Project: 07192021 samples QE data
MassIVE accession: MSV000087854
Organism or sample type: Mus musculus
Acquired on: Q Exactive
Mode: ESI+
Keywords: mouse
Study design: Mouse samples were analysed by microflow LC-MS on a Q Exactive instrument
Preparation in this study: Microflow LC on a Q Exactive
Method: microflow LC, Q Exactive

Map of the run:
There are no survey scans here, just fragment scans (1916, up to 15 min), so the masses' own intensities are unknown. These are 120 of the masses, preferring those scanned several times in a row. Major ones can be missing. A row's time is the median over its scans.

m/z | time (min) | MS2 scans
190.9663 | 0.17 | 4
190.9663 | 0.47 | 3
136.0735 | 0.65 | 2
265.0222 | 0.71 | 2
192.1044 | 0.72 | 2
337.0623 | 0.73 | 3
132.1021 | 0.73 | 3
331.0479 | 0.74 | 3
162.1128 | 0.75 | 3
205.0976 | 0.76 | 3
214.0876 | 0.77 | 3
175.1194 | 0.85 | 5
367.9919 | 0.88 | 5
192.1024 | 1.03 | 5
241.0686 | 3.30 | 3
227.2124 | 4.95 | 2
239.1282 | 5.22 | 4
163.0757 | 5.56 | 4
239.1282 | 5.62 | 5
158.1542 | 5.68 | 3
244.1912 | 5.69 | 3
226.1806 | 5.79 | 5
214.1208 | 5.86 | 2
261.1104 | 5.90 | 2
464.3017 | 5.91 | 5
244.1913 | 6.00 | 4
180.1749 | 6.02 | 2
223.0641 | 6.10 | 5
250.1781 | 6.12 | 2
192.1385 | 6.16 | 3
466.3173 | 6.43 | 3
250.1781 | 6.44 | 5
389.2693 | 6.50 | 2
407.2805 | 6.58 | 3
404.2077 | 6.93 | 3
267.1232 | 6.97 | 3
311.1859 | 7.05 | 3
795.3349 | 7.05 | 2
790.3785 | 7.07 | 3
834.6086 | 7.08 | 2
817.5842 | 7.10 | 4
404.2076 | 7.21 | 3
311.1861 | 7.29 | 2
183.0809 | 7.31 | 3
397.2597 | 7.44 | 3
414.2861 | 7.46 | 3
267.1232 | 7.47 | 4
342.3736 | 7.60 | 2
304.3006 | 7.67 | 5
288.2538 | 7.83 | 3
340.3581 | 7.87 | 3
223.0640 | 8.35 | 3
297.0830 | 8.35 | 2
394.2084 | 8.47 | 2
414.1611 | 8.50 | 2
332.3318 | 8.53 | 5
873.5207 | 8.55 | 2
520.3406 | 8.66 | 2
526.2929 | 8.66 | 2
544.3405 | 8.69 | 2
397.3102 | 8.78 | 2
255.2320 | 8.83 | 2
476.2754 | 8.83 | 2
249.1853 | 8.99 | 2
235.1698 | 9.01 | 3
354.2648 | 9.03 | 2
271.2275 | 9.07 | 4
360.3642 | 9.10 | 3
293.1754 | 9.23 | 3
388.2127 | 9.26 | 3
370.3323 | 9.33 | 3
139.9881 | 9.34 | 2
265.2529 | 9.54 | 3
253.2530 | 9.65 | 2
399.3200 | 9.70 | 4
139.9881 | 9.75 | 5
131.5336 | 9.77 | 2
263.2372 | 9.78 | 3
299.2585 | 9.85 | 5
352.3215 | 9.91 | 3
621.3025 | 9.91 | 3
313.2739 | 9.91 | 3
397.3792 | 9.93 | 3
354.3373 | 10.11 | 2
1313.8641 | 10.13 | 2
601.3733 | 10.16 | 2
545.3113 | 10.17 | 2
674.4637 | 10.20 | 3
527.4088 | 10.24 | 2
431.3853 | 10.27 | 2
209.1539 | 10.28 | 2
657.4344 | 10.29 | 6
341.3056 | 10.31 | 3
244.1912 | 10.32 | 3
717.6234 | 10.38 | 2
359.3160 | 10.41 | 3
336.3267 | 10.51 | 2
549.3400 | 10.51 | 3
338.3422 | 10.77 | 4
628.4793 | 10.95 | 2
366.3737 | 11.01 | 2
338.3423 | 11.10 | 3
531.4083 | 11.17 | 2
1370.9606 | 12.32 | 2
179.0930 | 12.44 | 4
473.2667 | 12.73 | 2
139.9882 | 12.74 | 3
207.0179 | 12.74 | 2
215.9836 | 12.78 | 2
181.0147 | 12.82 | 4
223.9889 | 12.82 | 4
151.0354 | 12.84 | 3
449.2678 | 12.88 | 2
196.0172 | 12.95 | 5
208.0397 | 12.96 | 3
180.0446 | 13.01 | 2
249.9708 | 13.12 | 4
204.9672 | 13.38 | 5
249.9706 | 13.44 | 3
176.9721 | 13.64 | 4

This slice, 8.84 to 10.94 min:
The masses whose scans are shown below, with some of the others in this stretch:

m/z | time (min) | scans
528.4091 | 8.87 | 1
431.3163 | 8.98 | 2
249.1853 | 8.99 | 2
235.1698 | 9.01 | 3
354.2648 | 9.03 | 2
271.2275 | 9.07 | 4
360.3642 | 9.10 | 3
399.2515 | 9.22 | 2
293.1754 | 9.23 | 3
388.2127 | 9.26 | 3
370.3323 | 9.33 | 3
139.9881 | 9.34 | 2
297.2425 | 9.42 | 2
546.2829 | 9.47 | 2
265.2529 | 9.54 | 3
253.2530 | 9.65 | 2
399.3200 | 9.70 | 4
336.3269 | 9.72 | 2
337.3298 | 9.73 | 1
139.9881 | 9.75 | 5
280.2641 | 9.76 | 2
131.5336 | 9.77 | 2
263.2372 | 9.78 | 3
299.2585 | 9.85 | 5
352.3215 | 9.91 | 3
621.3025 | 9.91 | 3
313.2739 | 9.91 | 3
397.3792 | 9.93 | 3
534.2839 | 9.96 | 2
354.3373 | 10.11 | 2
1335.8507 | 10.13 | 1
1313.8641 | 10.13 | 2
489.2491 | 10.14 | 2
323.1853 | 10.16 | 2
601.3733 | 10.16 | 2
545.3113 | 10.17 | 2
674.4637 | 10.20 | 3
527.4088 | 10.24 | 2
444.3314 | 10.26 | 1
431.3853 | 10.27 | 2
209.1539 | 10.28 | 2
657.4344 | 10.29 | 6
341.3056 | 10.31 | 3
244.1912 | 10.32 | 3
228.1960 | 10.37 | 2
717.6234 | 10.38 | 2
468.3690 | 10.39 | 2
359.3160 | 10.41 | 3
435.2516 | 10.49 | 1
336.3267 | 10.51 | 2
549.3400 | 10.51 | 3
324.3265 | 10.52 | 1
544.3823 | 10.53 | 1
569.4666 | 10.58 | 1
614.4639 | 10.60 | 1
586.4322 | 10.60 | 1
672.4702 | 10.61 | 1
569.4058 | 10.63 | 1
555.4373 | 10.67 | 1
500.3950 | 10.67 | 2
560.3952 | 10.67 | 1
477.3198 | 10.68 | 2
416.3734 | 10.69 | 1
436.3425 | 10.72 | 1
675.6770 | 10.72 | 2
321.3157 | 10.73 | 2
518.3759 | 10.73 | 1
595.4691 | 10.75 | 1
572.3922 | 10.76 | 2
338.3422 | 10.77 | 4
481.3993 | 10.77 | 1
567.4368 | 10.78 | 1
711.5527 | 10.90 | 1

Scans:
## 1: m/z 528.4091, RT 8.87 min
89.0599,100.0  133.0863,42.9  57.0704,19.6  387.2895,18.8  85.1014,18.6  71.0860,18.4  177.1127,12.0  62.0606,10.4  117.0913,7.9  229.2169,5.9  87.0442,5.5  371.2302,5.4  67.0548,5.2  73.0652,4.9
Tentatively CCCCCCCCCCOCCOCCOCCOCCOCCOCCOCCOCCO or a related isomer (C26H54O9, [M+NH4]+). Confidence 0.70.
Peaks: m/z 57.0704 C4H9+; m/z 67.0548 C5H7+; m/z 71.0860 C5H11+; m/z 73.0652 C4H9O+; m/z 85.1014 C6H13+; m/z 87.0442 C4H7O2+; m/z 89.0599 C4H9O2+; m/z 117.0913 C6H13O2+; m/z 133.0863 C6H13O3+; m/z 177.1127 C8H17O4+; m/z 229.2169 C14H29O2+

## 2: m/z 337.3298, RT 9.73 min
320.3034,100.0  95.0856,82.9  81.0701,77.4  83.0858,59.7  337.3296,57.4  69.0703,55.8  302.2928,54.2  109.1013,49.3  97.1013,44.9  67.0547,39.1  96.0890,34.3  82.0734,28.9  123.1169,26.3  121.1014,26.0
Best ion formula, uncertain: C22H42NO+. What was isolated is the M+1 isotope of that ion. Confidence 0.53.

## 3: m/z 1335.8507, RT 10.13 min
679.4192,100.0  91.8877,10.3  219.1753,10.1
Composition C78H120NaO16+; not identified further. This ion alone may not settle the call. Much of the strong signal is not assigned to this ion.

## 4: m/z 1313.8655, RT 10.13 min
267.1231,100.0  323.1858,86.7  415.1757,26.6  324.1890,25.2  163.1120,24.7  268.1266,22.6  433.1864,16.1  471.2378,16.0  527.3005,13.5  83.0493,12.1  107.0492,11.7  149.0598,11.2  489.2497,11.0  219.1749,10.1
Tentatively CC(C)(C)c1cc(CCC(=O)OCC(CO)(CO)COC(=O)CCc2cc(C(C)(C)C)c(O)c(C(C)(C)C)c2)cc(C(C)(C)C)c1O (C39H60O8, [2M+H]+). Confidence 0.67. Likely class: Benzene and substituted derivatives. This ion alone may not settle the call.
Peaks: m/z 83.0493 C5H7O+; m/z 107.0492 C7H7O+; m/z 149.0598 C9H9O2+; m/z 163.1120 C11H15O+; m/z 219.1749 C15H23O+; m/z 267.1231 C14H19O5+; m/z 323.1858 C18H27O5+; m/z 415.1757 C23H27O7+; m/z 433.1864 C23H29O8+; m/z 471.2378 C27H35O7+; m/z 489.2497 C27H37O8+

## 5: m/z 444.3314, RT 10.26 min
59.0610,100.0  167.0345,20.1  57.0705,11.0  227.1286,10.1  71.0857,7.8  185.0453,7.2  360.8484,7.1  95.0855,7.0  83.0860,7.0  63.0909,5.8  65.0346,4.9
Small ions: 95.0855 C7H11+, 83.0860 C6H11+, 71.0857 C5H11+, 59.0610 C2H7N2+, 57.0705 C4H9+. No confident formula. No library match.

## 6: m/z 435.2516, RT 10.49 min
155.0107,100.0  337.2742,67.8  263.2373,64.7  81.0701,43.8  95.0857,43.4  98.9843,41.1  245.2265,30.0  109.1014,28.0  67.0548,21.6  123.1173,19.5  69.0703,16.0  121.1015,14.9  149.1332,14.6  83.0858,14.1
Tentatively the lipid LPA 18:2 (C21H39O7P, [M+H]+). Confidence 0.51.
Peaks: m/z 67.0548 C5H7+; m/z 69.0703 C5H9+; m/z 81.0701 C6H9+; m/z 83.0858 C6H11+; m/z 95.0857 C7H11+; m/z 98.9843 H4O4P+; m/z 109.1014 C8H13+; m/z 121.1015 C9H13+; m/z 123.1173 C9H15+; m/z 149.1332 C11H17+; m/z 155.0107 C3H8O5P+; m/z 245.2265 C18H29+; m/z 263.2373 C18H31O+ loss of C3H9O6P; m/z 337.2742 C21H37O3+ loss of H3PO4

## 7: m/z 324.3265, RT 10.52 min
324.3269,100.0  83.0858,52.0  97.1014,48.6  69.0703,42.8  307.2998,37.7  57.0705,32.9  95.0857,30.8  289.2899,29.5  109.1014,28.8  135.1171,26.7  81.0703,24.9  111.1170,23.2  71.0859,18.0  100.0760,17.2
Probably FA 21:1 amide, C21H41NO, as [M+H]+. Confidence 0.75.
Peaks: m/z 57.0705 C4H9+; m/z 69.0703 C5H9+; m/z 71.0859 C5H11+; m/z 81.0703 C6H9+; m/z 83.0858 C6H11+; m/z 95.0857 C7H11+; m/z 97.1014 C7H13+; m/z 100.0760 C5H10NO+; m/z 109.1014 C8H13+; m/z 111.1170 C8H15+; m/z 135.1171 C10H15+; m/z 289.2899 C21H37+ loss of H2O + NH3; m/z 307.2998 C21H39O+ loss of NH3; m/z 324.3269 precursor

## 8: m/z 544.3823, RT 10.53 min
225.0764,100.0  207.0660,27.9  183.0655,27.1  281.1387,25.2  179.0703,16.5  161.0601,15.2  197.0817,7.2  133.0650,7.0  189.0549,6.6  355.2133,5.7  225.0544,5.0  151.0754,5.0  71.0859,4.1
No confident formula. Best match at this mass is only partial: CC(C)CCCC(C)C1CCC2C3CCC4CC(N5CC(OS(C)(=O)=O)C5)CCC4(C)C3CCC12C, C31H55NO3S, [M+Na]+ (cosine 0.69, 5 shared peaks).

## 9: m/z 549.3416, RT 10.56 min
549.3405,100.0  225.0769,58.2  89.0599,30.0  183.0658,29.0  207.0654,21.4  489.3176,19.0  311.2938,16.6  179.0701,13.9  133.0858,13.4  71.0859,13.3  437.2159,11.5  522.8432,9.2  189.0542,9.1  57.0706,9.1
Small ions: 133.0858 C6H13O3+, 89.0599 C4H9O2+, 71.0859 C5H11+, 57.0706 C4H9+. No confident formula. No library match.

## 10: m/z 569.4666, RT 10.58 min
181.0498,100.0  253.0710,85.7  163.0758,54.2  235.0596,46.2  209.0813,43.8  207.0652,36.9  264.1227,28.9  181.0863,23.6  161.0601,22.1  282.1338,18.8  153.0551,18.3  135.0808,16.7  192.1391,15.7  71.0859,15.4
Small ions: 153.0551 C8H9O3+, 135.0808 C9H11O+, 71.0859 C5H11+. No confident formula. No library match.

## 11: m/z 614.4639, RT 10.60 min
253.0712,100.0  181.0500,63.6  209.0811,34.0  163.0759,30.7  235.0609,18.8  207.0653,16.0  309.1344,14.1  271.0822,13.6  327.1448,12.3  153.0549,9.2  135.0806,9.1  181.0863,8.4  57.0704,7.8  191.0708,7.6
Best ion formula, uncertain: C34H64NO8+. Confidence 0.53.
Structure candidates for C34H60O8 [M+NH4]+, most likely first: 7% CCCCC(CC)COC(=O)C1CC(C(=O)OCC(CC)CCCC)C(C(=O)OCC(CC)CCCC)CC1C(=O)O; 4% 4,5-bis(dodecoxycarbonyl)cyclohexane-1,2-dicarboxylic acid, CCCCCCCCCCCCOC(=O)C1CC(C(=O)O)C(C(=O)O)CC1C(=O)OCCCCCCCCCCCC; 3% CC(C)CCCOC(=O)C1CC(C(=O)OCCCC(C)C)C(C(=O)OCCCC(C)C)CC1C(=O)OCCCC(C)C; 3% CC(C)CCCCCCCCCOC(=O)C1CC(C(=O)O)C(C(=O)O)CC1C(=O)OCCCCCCCCCC(C)C; 83% none of these
Peaks: m/z 57.0704 C4H9+; m/z 135.0806 C9H11O+; m/z 153.0549 C8H9O3+; m/z 163.0759 C10H11O2+; m/z 181.0500 C9H9O4+; m/z 181.0863 C10H13O3+; m/z 191.0708 C11H11O3+; m/z 207.0653 C11H11O4+; m/z 209.0811 C11H13O4+; m/z 235.0609 C12H11O5+; m/z 253.0712 C12H13O6+; m/z 271.0822 C12H15O7+; m/z 309.1344 C16H21O6+; m/z 327.1448 C16H23O7+

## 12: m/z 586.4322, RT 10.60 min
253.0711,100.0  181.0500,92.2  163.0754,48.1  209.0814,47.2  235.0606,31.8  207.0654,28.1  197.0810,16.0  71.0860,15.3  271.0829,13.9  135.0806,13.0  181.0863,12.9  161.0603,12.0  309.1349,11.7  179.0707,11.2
C32H60NO8+; most likely C32H56O8 as [M+NH4]+. No structure assigned. Confidence 0.78.
Peaks: m/z 71.0860 C5H11+; m/z 135.0806 C9H11O+; m/z 161.0603 C10H9O2+; m/z 163.0754 C10H11O2+; m/z 179.0707 C10H11O3+; m/z 181.0500 C9H9O4+; m/z 181.0863 C10H13O3+; m/z 197.0810 C10H13O4+; m/z 207.0654 C11H11O4+; m/z 209.0814 C11H13O4+; m/z 235.0606 C12H11O5+; m/z 253.0711 C12H13O6+; m/z 309.1349 C16H21O6+

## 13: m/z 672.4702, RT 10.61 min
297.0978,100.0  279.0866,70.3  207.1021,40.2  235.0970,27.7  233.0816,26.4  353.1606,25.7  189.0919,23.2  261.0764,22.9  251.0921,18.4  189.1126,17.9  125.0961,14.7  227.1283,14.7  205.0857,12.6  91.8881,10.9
Small ions: 125.0961 C8H13O+. No confident formula. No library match.

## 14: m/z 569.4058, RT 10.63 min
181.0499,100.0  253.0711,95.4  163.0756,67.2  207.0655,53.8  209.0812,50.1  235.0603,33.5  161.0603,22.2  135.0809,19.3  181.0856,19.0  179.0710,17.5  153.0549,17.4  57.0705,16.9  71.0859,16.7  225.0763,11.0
Comes out with scan 12, and together they fit one molecule, C32H56O8, as [M+NH4]+ there and [M+H]+ here. The ion is then C32H57O8+.
Peaks: m/z 57.0705 C4H9+; m/z 71.0859 C5H11+; m/z 135.0809 C9H11O+; m/z 153.0549 C8H9O3+; m/z 161.0603 C10H9O2+; m/z 163.0756 C10H11O2+; m/z 179.0710 C10H11O3+; m/z 181.0499 C9H9O4+; m/z 181.0856 C10H13O3+; m/z 207.0655 C11H11O4+; m/z 209.0812 C11H13O4+; m/z 225.0763 C11H13O5+; m/z 235.0603 C12H11O5+; m/z 253.0711 C12H13O6+

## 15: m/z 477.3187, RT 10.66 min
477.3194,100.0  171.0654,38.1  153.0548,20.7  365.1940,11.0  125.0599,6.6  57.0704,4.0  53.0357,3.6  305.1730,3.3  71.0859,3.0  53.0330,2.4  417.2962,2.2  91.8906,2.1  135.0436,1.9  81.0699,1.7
Best ion formula, uncertain: C26H46NaO6+. Confidence 0.69.
Peaks: m/z 57.0704 C4H9+; m/z 71.0859 C5H11+; m/z 81.0699 C6H9+; m/z 125.0599 C7H9O2+; m/z 135.0436 C8H7O2+; m/z 153.0548 C8H9O3+; m/z 171.0654 C8H11O4+; m/z 305.1730 C16H26NaO4+ loss of C10H20O2; m/z 365.1940 C18H30NaO6+ loss of C8H16; m/z 477.3194 precursor

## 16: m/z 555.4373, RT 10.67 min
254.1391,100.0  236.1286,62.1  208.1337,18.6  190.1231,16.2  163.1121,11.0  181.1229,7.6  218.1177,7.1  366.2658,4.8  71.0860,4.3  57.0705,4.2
Best ion formula, uncertain: C31H59N2O6+. Confidence 0.57.
Peaks: m/z 57.0705 C4H9+; m/z 71.0860 C5H11+; m/z 163.1121 C11H15O+; m/z 181.1229 C11H17O2+; m/z 190.1231 C12H16NO+; m/z 208.1337 C12H18NO2+; m/z 218.1177 C13H16NO2+; m/z 236.1286 C13H18NO3+; m/z 254.1391 C13H20NO4+; m/z 366.2658 C21H36NO4+ loss of C10H23NO2

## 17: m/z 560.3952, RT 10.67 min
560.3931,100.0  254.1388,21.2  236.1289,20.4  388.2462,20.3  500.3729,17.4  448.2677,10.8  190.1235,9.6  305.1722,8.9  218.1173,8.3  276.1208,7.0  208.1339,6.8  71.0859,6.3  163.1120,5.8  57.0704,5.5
Best ion formula, uncertain: C31H55NNaO6+. Confidence 0.66.
Peaks: m/z 57.0704 C4H9+; m/z 71.0859 C5H11+; m/z 163.1120 C11H15O+; m/z 190.1235 C12H16NO+; m/z 208.1339 C12H18NO2+; m/z 218.1173 C13H16NO2+; m/z 236.1289 C13H18NO3+; m/z 254.1388 C13H20NO4+; m/z 276.1208 C13H19NNaO4+; m/z 305.1722 C16H26NaO4+; m/z 388.2462 C21H35NNaO4+ loss of C10H20O2; m/z 448.2677 C23H39NNaO6+ loss of C8H16; m/z 500.3729 C29H51NNaO4+ loss of C2H4O2; m/z 560.3931 precursor

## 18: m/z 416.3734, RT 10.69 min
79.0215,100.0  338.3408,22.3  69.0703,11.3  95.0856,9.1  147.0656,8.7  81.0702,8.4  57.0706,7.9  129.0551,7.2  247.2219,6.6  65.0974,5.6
Small ions: 147.0656 C6H11O4+, 129.0551 C6H9O3+, 95.0856 C7H11+, 81.0702 C6H9+, 69.0703 C5H9+. No confident formula. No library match.

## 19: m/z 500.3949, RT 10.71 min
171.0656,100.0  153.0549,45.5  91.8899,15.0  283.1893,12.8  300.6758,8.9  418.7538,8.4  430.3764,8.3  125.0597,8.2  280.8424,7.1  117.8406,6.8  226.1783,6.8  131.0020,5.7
C28H54NO6+; most likely C28H50O6 as [M+NH4]+. No structure assigned. This scan alone may not settle the call. Confidence 0.87.
Peaks: m/z 125.0597 C7H9O2+; m/z 153.0549 C8H9O3+; m/z 171.0656 C8H11O4+

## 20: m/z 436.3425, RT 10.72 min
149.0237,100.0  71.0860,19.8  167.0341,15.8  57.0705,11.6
C26H46NO4+; most likely C26H42O4 as [M+NH4]+. No structure assigned. Confidence 0.93.
Structure candidates for C26H42O4 [M+NH4]+, most likely first: 11% Dinonyl phthalate, CCCCCCCCCOC(=O)c1ccccc1C(=O)OCCCCCCCCC; 5% Octyl decyl phthalate, CCCCCCCCCCOC(=O)c1ccccc1C(=O)OCCCCCCCC; 4% 1-O-heptyl 2-O-undecyl benzene-1,2-dicarboxylate, CCCCCCCCCCCOC(=O)c1ccccc1C(=O)OCCCCCCC; 3% bis(2-ethylheptyl) benzene-1,2-dicarboxylate, CCCCCC(CC)COC(=O)c1ccccc1C(=O)OCC(CC)CCCCC; 77% none of these
Peaks: m/z 57.0705 C4H9+; m/z 71.0860 C5H11+; m/z 149.0237 C8H5O3+; m/z 167.0341 C8H7O4+

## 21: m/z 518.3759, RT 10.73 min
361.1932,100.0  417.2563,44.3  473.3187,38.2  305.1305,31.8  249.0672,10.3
Neutral losses: C2H7N to 473.3187. Tentative formulas, best first: C31H53NO3P+ 0.16. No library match.

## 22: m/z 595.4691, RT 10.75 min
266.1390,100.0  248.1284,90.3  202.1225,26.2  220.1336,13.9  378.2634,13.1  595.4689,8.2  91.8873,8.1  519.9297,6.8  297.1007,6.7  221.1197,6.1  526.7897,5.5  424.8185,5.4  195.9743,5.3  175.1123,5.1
Tentative formulas, best first: C34H63N2O6+ 0.72. Assuming C34H63N2O6+: peaks explained: 378.2634 C22H36NO4+, 266.1390 C14H20NO4+, 248.1284 C14H18NO3+, 220.1336 C13H18NO2+, 202.1225 C13H16NO+, 175.1123 C12H15O+. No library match.

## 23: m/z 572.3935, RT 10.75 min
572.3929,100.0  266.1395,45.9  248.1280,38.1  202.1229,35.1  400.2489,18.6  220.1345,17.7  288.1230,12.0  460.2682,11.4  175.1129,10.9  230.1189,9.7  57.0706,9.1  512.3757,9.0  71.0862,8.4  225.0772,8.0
Small ions: 71.0862 C5H11+. No confident formula. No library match.

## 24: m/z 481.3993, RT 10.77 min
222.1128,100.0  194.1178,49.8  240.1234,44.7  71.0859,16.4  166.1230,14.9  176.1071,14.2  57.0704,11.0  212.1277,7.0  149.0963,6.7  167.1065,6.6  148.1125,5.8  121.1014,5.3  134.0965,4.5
C28H53N2O4+; most likely C28H49NO4 as [M+NH4]+. No structure assigned. Confidence 0.79.
Peaks: m/z 57.0704 C4H9+; m/z 71.0859 C5H11+; m/z 121.1014 C9H13+; m/z 134.0965 C9H12N+; m/z 148.1125 C10H14N+; m/z 149.0963 C10H13O+; m/z 166.1230 C10H16NO+; m/z 167.1065 C10H15O2+; m/z 176.1071 C11H14NO+; m/z 194.1178 C11H16NO2+; m/z 212.1277 C11H18NO3+; m/z 222.1128 C12H16NO3+; m/z 240.1234 C12H18NO4+

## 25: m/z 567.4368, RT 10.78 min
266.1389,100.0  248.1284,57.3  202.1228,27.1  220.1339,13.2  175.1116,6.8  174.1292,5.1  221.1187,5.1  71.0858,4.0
Best ion formula, uncertain: C32H59N2O6+. Confidence 0.66.
Peaks: m/z 71.0858 C5H11+; m/z 175.1116 C12H15O+; m/z 202.1228 C13H16NO+; m/z 220.1339 C13H18NO2+; m/z 248.1284 C14H18NO3+; m/z 266.1389 C14H20NO4+

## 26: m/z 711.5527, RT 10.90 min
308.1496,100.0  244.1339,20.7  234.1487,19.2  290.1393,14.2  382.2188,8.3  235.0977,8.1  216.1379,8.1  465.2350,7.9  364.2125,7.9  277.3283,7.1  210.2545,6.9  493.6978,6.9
Tentative formulas, best first: C40H75N2O8+ 0.71. Assuming C40H75N2O8+: fragment formulas: 364.2125 C20H30NO5+, 308.1496 C16H22NO5+, 290.1393 C16H20NO4+, 244.1339 C15H18NO2+, 235.0977 C13H15O4+, 234.1487 C14H20NO2+, 216.1379 C14H18NO+. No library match.

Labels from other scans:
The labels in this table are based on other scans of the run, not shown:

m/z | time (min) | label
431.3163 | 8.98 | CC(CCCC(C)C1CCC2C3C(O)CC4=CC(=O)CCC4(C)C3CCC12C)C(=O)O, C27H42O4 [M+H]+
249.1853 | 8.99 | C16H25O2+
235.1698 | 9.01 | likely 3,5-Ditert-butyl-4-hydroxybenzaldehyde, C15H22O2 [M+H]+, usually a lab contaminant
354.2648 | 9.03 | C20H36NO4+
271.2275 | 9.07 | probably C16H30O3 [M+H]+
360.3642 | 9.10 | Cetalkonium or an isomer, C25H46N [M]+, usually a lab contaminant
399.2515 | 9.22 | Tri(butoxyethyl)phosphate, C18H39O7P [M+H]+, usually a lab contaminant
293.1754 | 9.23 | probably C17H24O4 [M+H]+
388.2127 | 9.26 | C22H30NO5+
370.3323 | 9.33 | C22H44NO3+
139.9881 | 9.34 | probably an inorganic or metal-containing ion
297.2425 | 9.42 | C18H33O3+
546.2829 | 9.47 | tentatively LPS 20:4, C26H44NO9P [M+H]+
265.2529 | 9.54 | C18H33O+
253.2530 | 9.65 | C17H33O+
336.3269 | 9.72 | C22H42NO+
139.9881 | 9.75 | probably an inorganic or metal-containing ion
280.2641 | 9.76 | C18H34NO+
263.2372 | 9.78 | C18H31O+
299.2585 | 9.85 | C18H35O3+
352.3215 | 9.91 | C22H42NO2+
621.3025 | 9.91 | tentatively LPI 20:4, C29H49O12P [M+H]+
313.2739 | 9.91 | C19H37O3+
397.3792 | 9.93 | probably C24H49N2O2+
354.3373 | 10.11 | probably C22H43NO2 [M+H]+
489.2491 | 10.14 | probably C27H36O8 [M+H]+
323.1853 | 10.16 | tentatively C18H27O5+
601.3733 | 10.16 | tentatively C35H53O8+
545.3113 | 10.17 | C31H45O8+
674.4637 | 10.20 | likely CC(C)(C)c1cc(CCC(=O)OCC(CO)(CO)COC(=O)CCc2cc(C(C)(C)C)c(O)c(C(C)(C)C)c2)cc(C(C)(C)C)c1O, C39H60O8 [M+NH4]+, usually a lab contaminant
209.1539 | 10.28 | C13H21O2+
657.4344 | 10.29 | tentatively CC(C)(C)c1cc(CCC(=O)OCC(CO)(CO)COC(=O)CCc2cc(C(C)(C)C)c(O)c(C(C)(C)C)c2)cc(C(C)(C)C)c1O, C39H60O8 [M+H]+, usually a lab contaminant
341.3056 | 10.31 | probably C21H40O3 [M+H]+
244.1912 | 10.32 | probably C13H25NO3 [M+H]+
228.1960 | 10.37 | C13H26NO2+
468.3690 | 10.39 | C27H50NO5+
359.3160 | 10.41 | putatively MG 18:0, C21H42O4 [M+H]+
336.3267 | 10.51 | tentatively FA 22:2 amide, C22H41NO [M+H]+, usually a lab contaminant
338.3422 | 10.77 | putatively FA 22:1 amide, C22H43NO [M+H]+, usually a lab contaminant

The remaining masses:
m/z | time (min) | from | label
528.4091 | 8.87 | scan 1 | tentatively CCCCCCCCCCOCCOCCOCCOCCOCCOCCOCCOCCO or an isomer, C26H54O9 [M+NH4]+, usually a lab contaminant
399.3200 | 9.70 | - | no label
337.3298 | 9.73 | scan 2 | perhaps an isotope peak of C22H42NO+
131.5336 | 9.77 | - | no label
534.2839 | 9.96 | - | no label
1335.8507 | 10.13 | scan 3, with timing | probably [2M+Na]+ of the molecule that gives 674.4637 (C39H60O8), usually a lab contaminant
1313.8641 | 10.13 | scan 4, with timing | probably [2M+H]+ of the molecule that gives 674.4637 (C39H60O8), usually a lab contaminant
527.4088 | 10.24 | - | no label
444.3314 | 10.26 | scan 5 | no label
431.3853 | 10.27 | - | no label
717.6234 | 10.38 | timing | probably [2M+H]+ of the molecule that gives 359.3160 (putatively MG 18:0)
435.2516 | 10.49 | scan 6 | tentatively LPA 18:2, C21H39O7P [M+H]+
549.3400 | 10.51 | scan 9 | no label
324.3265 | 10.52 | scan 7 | likely FA 21:1 amide, C21H41NO [M+H]+
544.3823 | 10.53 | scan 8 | no label
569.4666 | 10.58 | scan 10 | no label
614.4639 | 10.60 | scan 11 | tentatively C34H64NO8+
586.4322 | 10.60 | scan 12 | probably C32H56O8 [M+NH4]+
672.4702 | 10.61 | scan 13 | no label
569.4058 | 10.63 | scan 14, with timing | probably [M+H]+ of the molecule that gives 586.4322 (C32H56O8)
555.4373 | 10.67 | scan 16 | tentatively C31H59N2O6+
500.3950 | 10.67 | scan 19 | probably C28H50O6 [M+NH4]+
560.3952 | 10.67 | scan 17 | tentatively C31H55NNaO6+
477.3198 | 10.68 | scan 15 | tentatively C26H46NaO6+
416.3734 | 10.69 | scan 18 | no label
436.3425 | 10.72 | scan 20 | probably C26H42O4 [M+NH4]+
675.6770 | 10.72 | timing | probably [2M+H]+ of the molecule that gives 338.3422 (putatively FA 22:1 amide), usually a lab contaminant
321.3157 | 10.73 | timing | probably [M+H-NH3]+ of the molecule that gives 338.3422 (putatively FA 22:1 amide), usually a lab contaminant
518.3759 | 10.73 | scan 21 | no label
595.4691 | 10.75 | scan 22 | no label
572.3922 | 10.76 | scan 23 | no label
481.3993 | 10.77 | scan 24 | probably C28H49NO4 [M+NH4]+
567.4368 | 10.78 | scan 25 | tentatively C32H59N2O6+
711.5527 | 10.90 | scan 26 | no label

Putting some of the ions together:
- At 10.20 min, 3 masses probably come from one molecule, likely CC(C)(C)c1cc(CCC(=O)OCC(CO)(CO)COC(=O)CCc2cc(C(C)(C)C)c(O)c(C(C)(C)C)c2)cc(C(C)(C)C)c1O (C39H60O8), usually a lab contaminant: 674.4637 [M+NH4]+, 1313.8641 [2M+H]+ and 1335.8507 [2M+Na]+.
- At 10.41 min, 2 masses probably come from one molecule, putatively MG 18:0 (C21H42O4): 359.3160 [M+H]+ and 717.6234 [2M+H]+.
- At 10.60 min, 2 masses probably come from one molecule, C32H56O8: 586.4322 [M+NH4]+ and 569.4058 [M+H]+.
- At 10.77 min, 3 masses probably come from one molecule, putatively FA 22:1 amide (C22H43NO), usually a lab contaminant: 338.3422 [M+H]+, 675.6770 [2M+H]+ and 321.3157 [M+H-NH3]+.